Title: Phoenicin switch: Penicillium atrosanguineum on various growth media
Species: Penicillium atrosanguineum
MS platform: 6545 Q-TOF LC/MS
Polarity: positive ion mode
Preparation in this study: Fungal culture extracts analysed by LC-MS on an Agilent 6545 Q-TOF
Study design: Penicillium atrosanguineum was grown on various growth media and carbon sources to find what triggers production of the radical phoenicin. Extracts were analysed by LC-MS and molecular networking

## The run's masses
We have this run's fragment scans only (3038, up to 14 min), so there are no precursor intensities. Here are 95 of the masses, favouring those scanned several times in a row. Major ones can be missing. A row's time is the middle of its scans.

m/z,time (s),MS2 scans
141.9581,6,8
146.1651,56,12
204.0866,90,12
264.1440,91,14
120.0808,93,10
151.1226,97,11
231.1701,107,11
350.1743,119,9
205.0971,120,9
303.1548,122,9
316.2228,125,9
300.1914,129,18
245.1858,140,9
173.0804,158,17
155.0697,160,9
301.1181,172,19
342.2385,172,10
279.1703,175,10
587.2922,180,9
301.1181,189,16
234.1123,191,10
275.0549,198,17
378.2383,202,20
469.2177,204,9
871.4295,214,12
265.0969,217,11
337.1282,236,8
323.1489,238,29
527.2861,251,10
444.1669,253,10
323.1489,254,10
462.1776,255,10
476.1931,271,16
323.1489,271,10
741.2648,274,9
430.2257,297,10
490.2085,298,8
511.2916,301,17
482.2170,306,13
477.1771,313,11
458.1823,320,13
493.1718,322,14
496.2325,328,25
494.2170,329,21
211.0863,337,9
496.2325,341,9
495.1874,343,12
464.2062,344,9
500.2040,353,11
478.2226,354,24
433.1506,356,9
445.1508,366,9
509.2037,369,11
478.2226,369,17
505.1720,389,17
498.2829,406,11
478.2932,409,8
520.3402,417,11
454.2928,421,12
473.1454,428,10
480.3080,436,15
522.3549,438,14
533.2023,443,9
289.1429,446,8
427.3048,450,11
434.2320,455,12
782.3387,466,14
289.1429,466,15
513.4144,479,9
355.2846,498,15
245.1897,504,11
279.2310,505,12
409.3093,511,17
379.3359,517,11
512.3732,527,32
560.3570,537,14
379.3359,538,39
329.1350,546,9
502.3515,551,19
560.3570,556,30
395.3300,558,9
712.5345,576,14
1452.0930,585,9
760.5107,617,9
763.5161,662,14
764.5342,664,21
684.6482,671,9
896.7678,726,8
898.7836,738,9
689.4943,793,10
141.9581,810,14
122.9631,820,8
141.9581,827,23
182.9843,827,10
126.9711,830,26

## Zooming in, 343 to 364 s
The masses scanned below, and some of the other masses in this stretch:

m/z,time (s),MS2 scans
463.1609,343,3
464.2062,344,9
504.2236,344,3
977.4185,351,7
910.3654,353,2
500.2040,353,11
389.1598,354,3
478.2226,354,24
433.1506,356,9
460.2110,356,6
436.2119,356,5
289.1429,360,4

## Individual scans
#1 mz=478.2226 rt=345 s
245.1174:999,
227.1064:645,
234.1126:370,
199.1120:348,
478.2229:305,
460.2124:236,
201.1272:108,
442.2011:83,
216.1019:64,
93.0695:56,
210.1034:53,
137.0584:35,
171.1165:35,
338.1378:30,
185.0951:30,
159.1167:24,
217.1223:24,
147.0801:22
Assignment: The ion is C28H32NO6+.
Fragment ions:
- m/z 93.0695 C7H9+
- m/z 199.1120 C14H15O+
- m/z 201.1272 C14H17O+
- m/z 216.1019 C13H14NO2+
- m/z 227.1064 C15H15O2+
- m/z 234.1126 C13H16NO3+
- m/z 245.1174 C15H17O3+
- m/z 442.2011 C28H28NO4+
- m/z 460.2124 C28H30NO5+
- m/z 478.2229 precursor

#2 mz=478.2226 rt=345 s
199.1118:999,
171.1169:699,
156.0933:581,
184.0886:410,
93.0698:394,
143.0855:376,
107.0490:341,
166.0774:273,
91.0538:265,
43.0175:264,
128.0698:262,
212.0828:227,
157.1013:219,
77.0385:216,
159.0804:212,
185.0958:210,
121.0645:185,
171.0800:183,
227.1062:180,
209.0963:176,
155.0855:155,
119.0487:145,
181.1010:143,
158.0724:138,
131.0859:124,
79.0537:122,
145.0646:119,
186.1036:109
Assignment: Best ion formula, uncertain: C28H32NO6+. This scan alone may not settle the call.
Fragment ions:
- m/z 43.0175 C2H3O+
- m/z 77.0385 C6H5+
- m/z 79.0537 C6H7+
- m/z 91.0538 C7H7+
- m/z 93.0698 C7H9+
- m/z 107.0490 C7H7O+
- m/z 119.0487 C8H7O+
- m/z 121.0645 C8H9O+
- m/z 128.0698 C6H10NO2+
- m/z 131.0859 C10H11+
- m/z 143.0855 C11H11+
- m/z 145.0646 C10H9O+
- m/z 155.0855 C12H11+
- m/z 156.0933 C12H12+•
- m/z 157.1013 C12H13+
- m/z 158.0724 C11H10O+•
- m/z 159.0804 C11H11O+
- m/z 166.0774 C13H10+•
- m/z 171.0800 C12H11O+
- m/z 171.1169 C13H15+
- m/z 181.1010 C14H13+
- m/z 184.0886 C13H12O+•
- m/z 185.0958 C13H13O+
- m/z 186.1036 C13H14O+•
- m/z 199.1118 C14H15O+
- m/z 209.0963 C15H13O+
- m/z 212.0828 C14H12O2+•
- m/z 227.1062 C15H15O2+

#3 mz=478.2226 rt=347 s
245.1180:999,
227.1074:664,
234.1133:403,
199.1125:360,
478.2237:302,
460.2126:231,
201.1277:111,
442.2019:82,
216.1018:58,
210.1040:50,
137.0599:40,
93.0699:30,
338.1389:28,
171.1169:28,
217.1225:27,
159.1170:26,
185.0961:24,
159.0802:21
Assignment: Ion C28H32NO6+, likely [M+H]+ of C28H31NO6; structure open.
Fragment ions:
- m/z 199.1125 C14H15O+
- m/z 201.1277 C14H17O+
- m/z 216.1018 C13H14NO2+
- m/z 227.1074 C15H15O2+
- m/z 234.1133 C13H16NO3+
- m/z 245.1180 C15H17O3+
- m/z 442.2019 C28H28NO4+
- m/z 460.2126 C28H30NO5+
- m/z 478.2237 precursor

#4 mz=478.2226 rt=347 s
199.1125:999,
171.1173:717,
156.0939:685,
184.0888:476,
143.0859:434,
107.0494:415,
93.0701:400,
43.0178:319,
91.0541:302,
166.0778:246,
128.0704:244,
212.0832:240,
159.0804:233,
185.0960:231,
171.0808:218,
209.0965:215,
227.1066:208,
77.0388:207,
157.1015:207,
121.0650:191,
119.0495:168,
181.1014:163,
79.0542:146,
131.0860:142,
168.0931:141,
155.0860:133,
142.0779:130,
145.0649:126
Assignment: Best ion formula, uncertain: C28H32NO6+. This scan alone may not settle the call.
Fragment ions:
- m/z 43.0178 C2H3O+
- m/z 77.0388 C6H5+
- m/z 79.0542 C6H7+
- m/z 91.0541 C7H7+
- m/z 93.0701 C7H9+
- m/z 107.0494 C7H7O+
- m/z 119.0495 C8H7O+
- m/z 121.0650 C8H9O+
- m/z 128.0704 C6H10NO2+
- m/z 131.0860 C10H11+
- m/z 142.0779 C11H10+•
- m/z 143.0859 C11H11+
- m/z 145.0649 C10H9O+
- m/z 155.0860 C12H11+
- m/z 156.0939 C12H12+•
- m/z 157.1015 C12H13+
- m/z 159.0804 C11H11O+
- m/z 166.0778 C13H10+•
- m/z 168.0931 C13H12+•
- m/z 171.0808 C12H11O+
- m/z 171.1173 C13H15+
- m/z 181.1014 C14H13+
- m/z 184.0888 C13H12O+•
- m/z 185.0960 C13H13O+
- m/z 199.1125 C14H15O+
- m/z 209.0965 C15H13O+
- m/z 212.0832 C14H12O2+•
- m/z 227.1066 C15H15O2+

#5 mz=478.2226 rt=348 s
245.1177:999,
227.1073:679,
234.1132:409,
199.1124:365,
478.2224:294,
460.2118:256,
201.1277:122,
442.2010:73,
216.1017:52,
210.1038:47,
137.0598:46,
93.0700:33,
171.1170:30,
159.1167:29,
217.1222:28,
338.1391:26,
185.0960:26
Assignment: Ion C28H32NO6+, likely [M+H]+ of C28H31NO6; structure open.
Fragment ions:
- m/z 137.0598 C8H9O2+
- m/z 199.1124 C14H15O+
- m/z 201.1277 C14H17O+
- m/z 216.1017 C13H14NO2+
- m/z 227.1073 C15H15O2+
- m/z 234.1132 C13H16NO3+
- m/z 245.1177 C15H17O3+
- m/z 442.2010 C28H28NO4+
- m/z 460.2118 C28H30NO5+
- m/z 478.2224 precursor

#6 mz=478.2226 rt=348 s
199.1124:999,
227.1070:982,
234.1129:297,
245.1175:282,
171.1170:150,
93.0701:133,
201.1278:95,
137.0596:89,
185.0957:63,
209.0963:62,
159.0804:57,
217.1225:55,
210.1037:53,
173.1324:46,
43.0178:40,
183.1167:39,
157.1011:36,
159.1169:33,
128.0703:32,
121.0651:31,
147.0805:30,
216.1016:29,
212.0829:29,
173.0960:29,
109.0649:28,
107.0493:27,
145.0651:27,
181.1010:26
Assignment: Best ion formula, uncertain: C28H32NO6+.
Fragment ions:
- m/z 93.0701 C7H9+
- m/z 137.0596 C8H9O2+
- m/z 159.0804 C11H11O+
- m/z 171.1170 C13H15+
- m/z 173.1324 C13H17+
- m/z 185.0957 C13H13O+
- m/z 199.1124 C14H15O+
- m/z 201.1278 C14H17O+
- m/z 209.0963 C15H13O+
- m/z 217.1225 C14H17O2+
- m/z 227.1070 C15H15O2+
- m/z 234.1129 C13H16NO3+
- m/z 245.1175 C15H17O3+

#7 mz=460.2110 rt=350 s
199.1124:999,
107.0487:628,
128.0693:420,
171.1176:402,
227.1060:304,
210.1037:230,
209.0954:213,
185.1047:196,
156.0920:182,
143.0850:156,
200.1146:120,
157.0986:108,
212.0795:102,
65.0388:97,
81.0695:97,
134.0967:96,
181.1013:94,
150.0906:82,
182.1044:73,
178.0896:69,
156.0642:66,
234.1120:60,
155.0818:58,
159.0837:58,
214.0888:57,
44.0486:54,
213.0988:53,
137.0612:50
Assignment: Appears at about the same time as scan 3, and together they fit one molecule, C28H31NO6, as [M+H]+ there and [M+H-H2O]+ here. The ion is then C28H30NO5+.
Fragment ions:
- m/z 44.0486 C2H6N+
- m/z 65.0388 C5H5+
- m/z 81.0695 C6H9+
- m/z 107.0487 C7H7O+
- m/z 134.0967 C9H12N+
- m/z 143.0850 C11H11+
- m/z 150.0906 C9H12NO+
- m/z 171.1176 C13H15+
- m/z 181.1013 C14H13+
- m/z 199.1124 C14H15O+
- m/z 209.0954 C15H13O+
- m/z 210.1037 C15H14O+•
- m/z 227.1060 C15H15O2+
- m/z 234.1120 C13H16NO3+

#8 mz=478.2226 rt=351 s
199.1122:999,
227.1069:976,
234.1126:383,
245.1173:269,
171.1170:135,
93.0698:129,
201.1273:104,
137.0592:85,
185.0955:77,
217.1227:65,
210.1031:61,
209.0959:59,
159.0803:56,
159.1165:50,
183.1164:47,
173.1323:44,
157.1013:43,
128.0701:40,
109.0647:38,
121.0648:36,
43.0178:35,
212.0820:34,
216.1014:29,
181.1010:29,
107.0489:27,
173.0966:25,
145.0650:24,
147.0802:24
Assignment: Best ion formula, uncertain: C28H32NO6+.
Fragment ions:
- m/z 93.0698 C7H9+
- m/z 137.0592 C8H9O2+
- m/z 157.1013 C12H13+
- m/z 159.0803 C11H11O+
- m/z 159.1165 C12H15+
- m/z 171.1170 C13H15+
- m/z 173.1323 C13H17+
- m/z 183.1164 C14H15+
- m/z 185.0955 C13H13O+
- m/z 199.1122 C14H15O+
- m/z 201.1273 C14H17O+
- m/z 209.0959 C15H13O+
- m/z 217.1227 C14H17O2+
- m/z 227.1069 C15H15O2+
- m/z 234.1126 C13H16NO3+
- m/z 245.1173 C15H17O3+

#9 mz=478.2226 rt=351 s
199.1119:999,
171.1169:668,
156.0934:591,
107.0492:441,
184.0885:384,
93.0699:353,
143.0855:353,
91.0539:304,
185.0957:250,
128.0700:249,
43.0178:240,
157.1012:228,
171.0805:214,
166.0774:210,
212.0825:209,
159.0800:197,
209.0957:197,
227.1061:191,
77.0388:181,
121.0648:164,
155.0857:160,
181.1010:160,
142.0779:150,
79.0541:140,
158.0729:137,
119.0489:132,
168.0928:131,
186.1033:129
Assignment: Best ion formula, uncertain: C28H32NO6+. This scan alone may not settle the call.
Fragment ions:
- m/z 43.0178 C2H3O+
- m/z 77.0388 C6H5+
- m/z 79.0541 C6H7+
- m/z 91.0539 C7H7+
- m/z 93.0699 C7H9+
- m/z 107.0492 C7H7O+
- m/z 119.0489 C8H7O+
- m/z 121.0648 C8H9O+
- m/z 128.0700 C6H10NO2+
- m/z 142.0779 C11H10+•
- m/z 143.0855 C11H11+
- m/z 155.0857 C12H11+
- m/z 156.0934 C12H12+•
- m/z 157.1012 C12H13+
- m/z 158.0729 C11H10O+•
- m/z 159.0800 C11H11O+
- m/z 166.0774 C13H10+•
- m/z 168.0928 C13H12+•
- m/z 171.0805 C12H11O+
- m/z 171.1169 C13H15+
- m/z 181.1010 C14H13+
- m/z 184.0885 C13H12O+•
- m/z 185.0957 C13H13O+
- m/z 186.1033 C13H14O+•
- m/z 199.1119 C14H15O+
- m/z 209.0957 C15H13O+
- m/z 212.0825 C14H12O2+•
- m/z 227.1061 C15H15O2+

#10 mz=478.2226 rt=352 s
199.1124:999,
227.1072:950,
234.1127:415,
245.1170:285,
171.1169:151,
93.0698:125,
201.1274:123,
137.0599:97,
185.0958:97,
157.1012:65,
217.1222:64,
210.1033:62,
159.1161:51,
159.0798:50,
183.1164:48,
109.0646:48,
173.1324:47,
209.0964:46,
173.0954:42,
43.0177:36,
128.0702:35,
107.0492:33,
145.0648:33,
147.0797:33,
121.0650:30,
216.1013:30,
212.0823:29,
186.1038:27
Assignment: Best ion formula, uncertain: C28H32NO6+.
Fragment ions:
- m/z 93.0698 C7H9+
- m/z 109.0646 C7H9O+
- m/z 137.0599 C8H9O2+
- m/z 157.1012 C12H13+
- m/z 159.0798 C11H11O+
- m/z 159.1161 C12H15+
- m/z 171.1169 C13H15+
- m/z 173.0954 C12H13O+
- m/z 173.1324 C13H17+
- m/z 183.1164 C14H15+
- m/z 185.0958 C13H13O+
- m/z 199.1124 C14H15O+
- m/z 201.1274 C14H17O+
- m/z 209.0964 C15H13O+
- m/z 217.1222 C14H17O2+
- m/z 227.1072 C15H15O2+
- m/z 234.1127 C13H16NO3+
- m/z 245.1170 C15H17O3+

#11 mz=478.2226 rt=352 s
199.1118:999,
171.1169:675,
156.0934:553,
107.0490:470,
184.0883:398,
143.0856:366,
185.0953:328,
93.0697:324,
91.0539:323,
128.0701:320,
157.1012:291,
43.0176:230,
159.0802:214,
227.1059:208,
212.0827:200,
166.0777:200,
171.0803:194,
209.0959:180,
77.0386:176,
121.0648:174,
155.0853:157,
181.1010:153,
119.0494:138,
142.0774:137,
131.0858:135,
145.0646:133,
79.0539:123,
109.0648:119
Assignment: Best ion formula, uncertain: C28H32NO6+. This scan alone may not settle the call.
Fragment ions:
- m/z 43.0176 C2H3O+
- m/z 77.0386 C6H5+
- m/z 79.0539 C6H7+
- m/z 91.0539 C7H7+
- m/z 93.0697 C7H9+
- m/z 107.0490 C7H7O+
- m/z 109.0648 C7H9O+
- m/z 119.0494 C8H7O+
- m/z 121.0648 C8H9O+
- m/z 128.0701 C6H10NO2+
- m/z 131.0858 C10H11+
- m/z 142.0774 C11H10+•
- m/z 143.0856 C11H11+
- m/z 145.0646 C10H9O+
- m/z 155.0853 C12H11+
- m/z 156.0934 C12H12+•
- m/z 157.1012 C12H13+
- m/z 159.0802 C11H11O+
- m/z 166.0777 C13H10+•
- m/z 171.0803 C12H11O+
- m/z 171.1169 C13H15+
- m/z 181.1010 C14H13+
- m/z 184.0883 C13H12O+•
- m/z 185.0953 C13H13O+
- m/z 199.1118 C14H15O+
- m/z 209.0959 C15H13O+
- m/z 212.0827 C14H12O2+•
- m/z 227.1059 C15H15O2+

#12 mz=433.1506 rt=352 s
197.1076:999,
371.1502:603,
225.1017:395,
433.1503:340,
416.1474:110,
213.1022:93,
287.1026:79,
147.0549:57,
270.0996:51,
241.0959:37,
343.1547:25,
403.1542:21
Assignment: Tentatively Tryptoquivaline G, CC1(C)C(=O)N2c3ccccc3C3(CC(n4cnc5ccccc5c4=O)C(=O)O3)C2N1O (C23H20N4O5, [M+H]+).
Chance of each structure:
- 67% Tryptoquivaline G, CC1(C)C(=O)N2c3ccccc3C3(CC(n4cnc5ccccc5c4=O)C(=O)O3)C2N1O as [M+H]+
- 4% CC1(C)C(=O)N2c3ccccc3C(O)(CC(C(=O)O)n3cnc4ccccc4c3=O)C2N1O as [M+H-H2O]+
- 29% not listed
Fragment ions:
- m/z 147.0549 C8H7N2O+
- m/z 197.1076 C13H13N2+
- m/z 213.1022 C13H13N2O+
- m/z 225.1017 C14H13N2O+
- m/z 287.1026 C15H15N2O4+
- m/z 371.1502 C22H19N4O2+
- m/z 416.1474 C23H20N4O4+•
- m/z 433.1503 precursor

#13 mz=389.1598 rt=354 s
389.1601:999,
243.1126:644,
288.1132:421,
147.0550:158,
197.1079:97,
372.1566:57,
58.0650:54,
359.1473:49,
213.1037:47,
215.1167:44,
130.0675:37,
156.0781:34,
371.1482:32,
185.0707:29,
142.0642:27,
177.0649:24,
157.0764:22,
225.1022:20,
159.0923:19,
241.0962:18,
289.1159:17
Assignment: Best ion formula, uncertain: C22H21N4O3+.
Fragment ions:
- m/z 58.0650 C3H8N+
- m/z 142.0642 C10H8N+
- m/z 147.0550 C8H7N2O+
- m/z 185.0707 C11H9N2O+
- m/z 197.1079 C13H13N2+
- m/z 243.1126 C14H15N2O2+
- m/z 288.1132 C18H14N3O+
- m/z 389.1601 precursor

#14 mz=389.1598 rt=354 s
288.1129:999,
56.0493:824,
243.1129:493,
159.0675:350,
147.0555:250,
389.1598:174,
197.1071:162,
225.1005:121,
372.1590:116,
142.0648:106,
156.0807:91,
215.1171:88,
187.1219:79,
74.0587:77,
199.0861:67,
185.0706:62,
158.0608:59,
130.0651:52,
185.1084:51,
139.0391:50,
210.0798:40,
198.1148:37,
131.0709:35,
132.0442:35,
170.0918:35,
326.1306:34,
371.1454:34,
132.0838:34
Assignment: By mass alone: 156.0807 C11H10N+, 142.0648 C10H8N+, 130.0651 C9H8N+, 56.0493 C3H6N+. Formula: undetermined. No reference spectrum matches.

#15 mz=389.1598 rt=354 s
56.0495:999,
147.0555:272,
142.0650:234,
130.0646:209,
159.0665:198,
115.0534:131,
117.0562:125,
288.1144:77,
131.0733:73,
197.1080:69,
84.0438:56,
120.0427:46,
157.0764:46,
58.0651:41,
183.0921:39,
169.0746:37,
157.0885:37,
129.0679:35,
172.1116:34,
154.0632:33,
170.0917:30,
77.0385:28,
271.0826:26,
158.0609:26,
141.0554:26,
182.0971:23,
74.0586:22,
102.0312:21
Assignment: By mass alone: 159.0665 C8H7N4+, 142.0650 C10H8N+, 130.0646 C9H8N+, 84.0438 C4H6NO+, 56.0495 C3H6N+. Formula: undetermined. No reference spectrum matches.

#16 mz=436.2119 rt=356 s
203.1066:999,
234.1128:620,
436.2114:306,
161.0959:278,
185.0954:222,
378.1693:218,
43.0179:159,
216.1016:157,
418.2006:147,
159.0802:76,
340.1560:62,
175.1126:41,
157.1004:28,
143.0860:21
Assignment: The ion is C26H30NO5+.
Fragment ions:
- m/z 43.0179 C2H3O+
- m/z 159.0802 C11H11O+
- m/z 161.0959 C11H13O+
- m/z 175.1126 C12H15O+
- m/z 185.0954 C13H13O+
- m/z 203.1066 C13H15O2+
- m/z 216.1016 C13H14NO2+
- m/z 234.1128 C13H16NO3+
- m/z 378.1693 C23H24NO4+
- m/z 418.2006 C26H28NO4+
- m/z 436.2114 precursor

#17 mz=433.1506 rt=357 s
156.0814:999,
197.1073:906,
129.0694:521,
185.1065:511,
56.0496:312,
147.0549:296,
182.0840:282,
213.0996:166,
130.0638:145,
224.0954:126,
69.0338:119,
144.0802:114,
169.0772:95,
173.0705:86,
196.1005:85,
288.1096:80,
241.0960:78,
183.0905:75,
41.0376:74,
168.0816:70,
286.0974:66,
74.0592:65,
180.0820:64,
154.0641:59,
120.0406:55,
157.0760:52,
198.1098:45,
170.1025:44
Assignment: Tentatively Tryptoquivaline G, CC1(C)C(=O)N2c3ccccc3C3(CC(n4cnc5ccccc5c4=O)C(=O)O3)C2N1O (C23H20N4O5, [M+H]+). Likely class: Carboxylic acids and derivatives.
Chance of each structure:
- 55% Tryptoquivaline G, CC1(C)C(=O)N2c3ccccc3C3(CC(n4cnc5ccccc5c4=O)C(=O)O3)C2N1O as [M+H]+
- 5% CC1(C)C(=O)N2c3ccccc3C(O)(CC(C(=O)O)n3cnc4ccccc4c3=O)C2N1O as [M+H-H2O]+
- 40% not listed
Fragment ions:
- m/z 41.0376 C3H5+
- m/z 56.0496 C3H6N+
- m/z 69.0338 C4H5O+
- m/z 74.0592 C3H8NO+
- m/z 129.0694 C10H9+
- m/z 144.0802 C10H10N+
- m/z 147.0549 C8H7N2O+
- m/z 154.0641 C11H8N+
- m/z 156.0814 C11H10N+
- m/z 157.0760 C10H9N2+
- m/z 168.0816 C12H10N+
- m/z 173.0705 C10H9N2O+
- m/z 182.0840 C12H10N2+•
- m/z 185.1065 C12H13N2+
- m/z 197.1073 C13H13N2+
- m/z 241.0960 C14H13N2O2+
- m/z 286.0974 C18H12N3O+

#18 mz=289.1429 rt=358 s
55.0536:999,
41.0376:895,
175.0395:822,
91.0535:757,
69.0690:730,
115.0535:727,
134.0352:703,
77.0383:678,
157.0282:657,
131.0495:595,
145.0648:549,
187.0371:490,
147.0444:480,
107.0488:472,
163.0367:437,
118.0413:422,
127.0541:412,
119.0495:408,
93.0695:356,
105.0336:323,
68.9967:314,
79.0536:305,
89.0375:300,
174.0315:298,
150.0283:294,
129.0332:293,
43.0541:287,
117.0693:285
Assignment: The ion is C17H21O4+. This scan alone may not settle the call.
Fragment ions:
- m/z 41.0376 C3H5+
- m/z 43.0541 C3H7+
- m/z 55.0536 C4H7+
- m/z 68.9967 C3HO2+
- m/z 69.0690 C5H9+
- m/z 77.0383 C6H5+
- m/z 79.0536 C6H7+
- m/z 91.0535 C7H7+
- m/z 93.0695 C7H9+
- m/z 105.0336 C7H5O+
- m/z 107.0488 C7H7O+
- m/z 115.0535 C9H7+
- m/z 117.0693 C9H9+
- m/z 118.0413 C8H6O+•
- m/z 119.0495 C8H7O+
- m/z 127.0541 C10H7+
- m/z 129.0332 C9H5O+
- m/z 131.0495 C9H7O+
- m/z 134.0352 C8H6O2+•
- m/z 145.0648 C10H9O+
- m/z 147.0444 C9H7O2+
- m/z 174.0315 C10H6O3+•
- m/z 175.0395 C10H7O3+

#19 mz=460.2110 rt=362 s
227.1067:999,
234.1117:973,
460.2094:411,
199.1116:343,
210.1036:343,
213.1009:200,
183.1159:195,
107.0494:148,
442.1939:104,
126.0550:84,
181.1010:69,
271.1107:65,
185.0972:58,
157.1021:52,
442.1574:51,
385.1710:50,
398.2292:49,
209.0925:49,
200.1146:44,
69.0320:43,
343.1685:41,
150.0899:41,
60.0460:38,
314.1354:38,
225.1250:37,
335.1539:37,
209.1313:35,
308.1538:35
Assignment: This mass peaks at the same time as that of scan 3, and the two masses fit one molecule, C28H31NO6, as [M+H]+ there and [M+H-H2O]+ here. So this ion is probably C28H30NO5+.
Fragment ions:
- m/z 107.0494 C7H7O+
- m/z 126.0550 C6H8NO2+
- m/z 157.1021 C12H13+
- m/z 181.1010 C14H13+
- m/z 183.1159 C14H15+
- m/z 199.1116 C14H15O+
- m/z 210.1036 C15H14O+•
- m/z 227.1067 C15H15O2+
- m/z 234.1117 C13H16NO3+
- m/z 271.1107 C20H15O+
- m/z 343.1685 C24H23O2+
- m/z 460.2094 precursor

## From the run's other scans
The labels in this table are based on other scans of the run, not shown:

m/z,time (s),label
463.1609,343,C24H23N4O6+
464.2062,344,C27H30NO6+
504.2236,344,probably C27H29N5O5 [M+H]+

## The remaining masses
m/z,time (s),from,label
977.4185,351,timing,probably [2M+Na]+ of the molecule that gives 478.2226 (C28H31NO6)
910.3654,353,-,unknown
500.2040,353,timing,probably [M+Na]+ of the molecule that gives 478.2226 (C28H31NO6)
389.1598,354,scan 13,tentatively C22H21N4O3+
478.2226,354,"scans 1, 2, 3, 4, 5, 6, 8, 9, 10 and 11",probably C28H31NO6 [M+H]+
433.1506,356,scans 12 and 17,"tentatively Tryptoquivaline G, C23H20N4O5 [M+H]+"
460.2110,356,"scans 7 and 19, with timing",probably [M+H-H2O]+ of the molecule that gives 478.2226 (C28H31NO6)
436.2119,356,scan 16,C26H30NO5+
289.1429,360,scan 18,probably C17H21O4+

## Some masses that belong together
- At 354 s, 4 masses probably come from one molecule, C28H31NO6: 478.2226 [M+H]+, 500.2040 [M+Na]+, 460.2110 [M+H-H2O]+ and 977.4185 [2M+Na]+.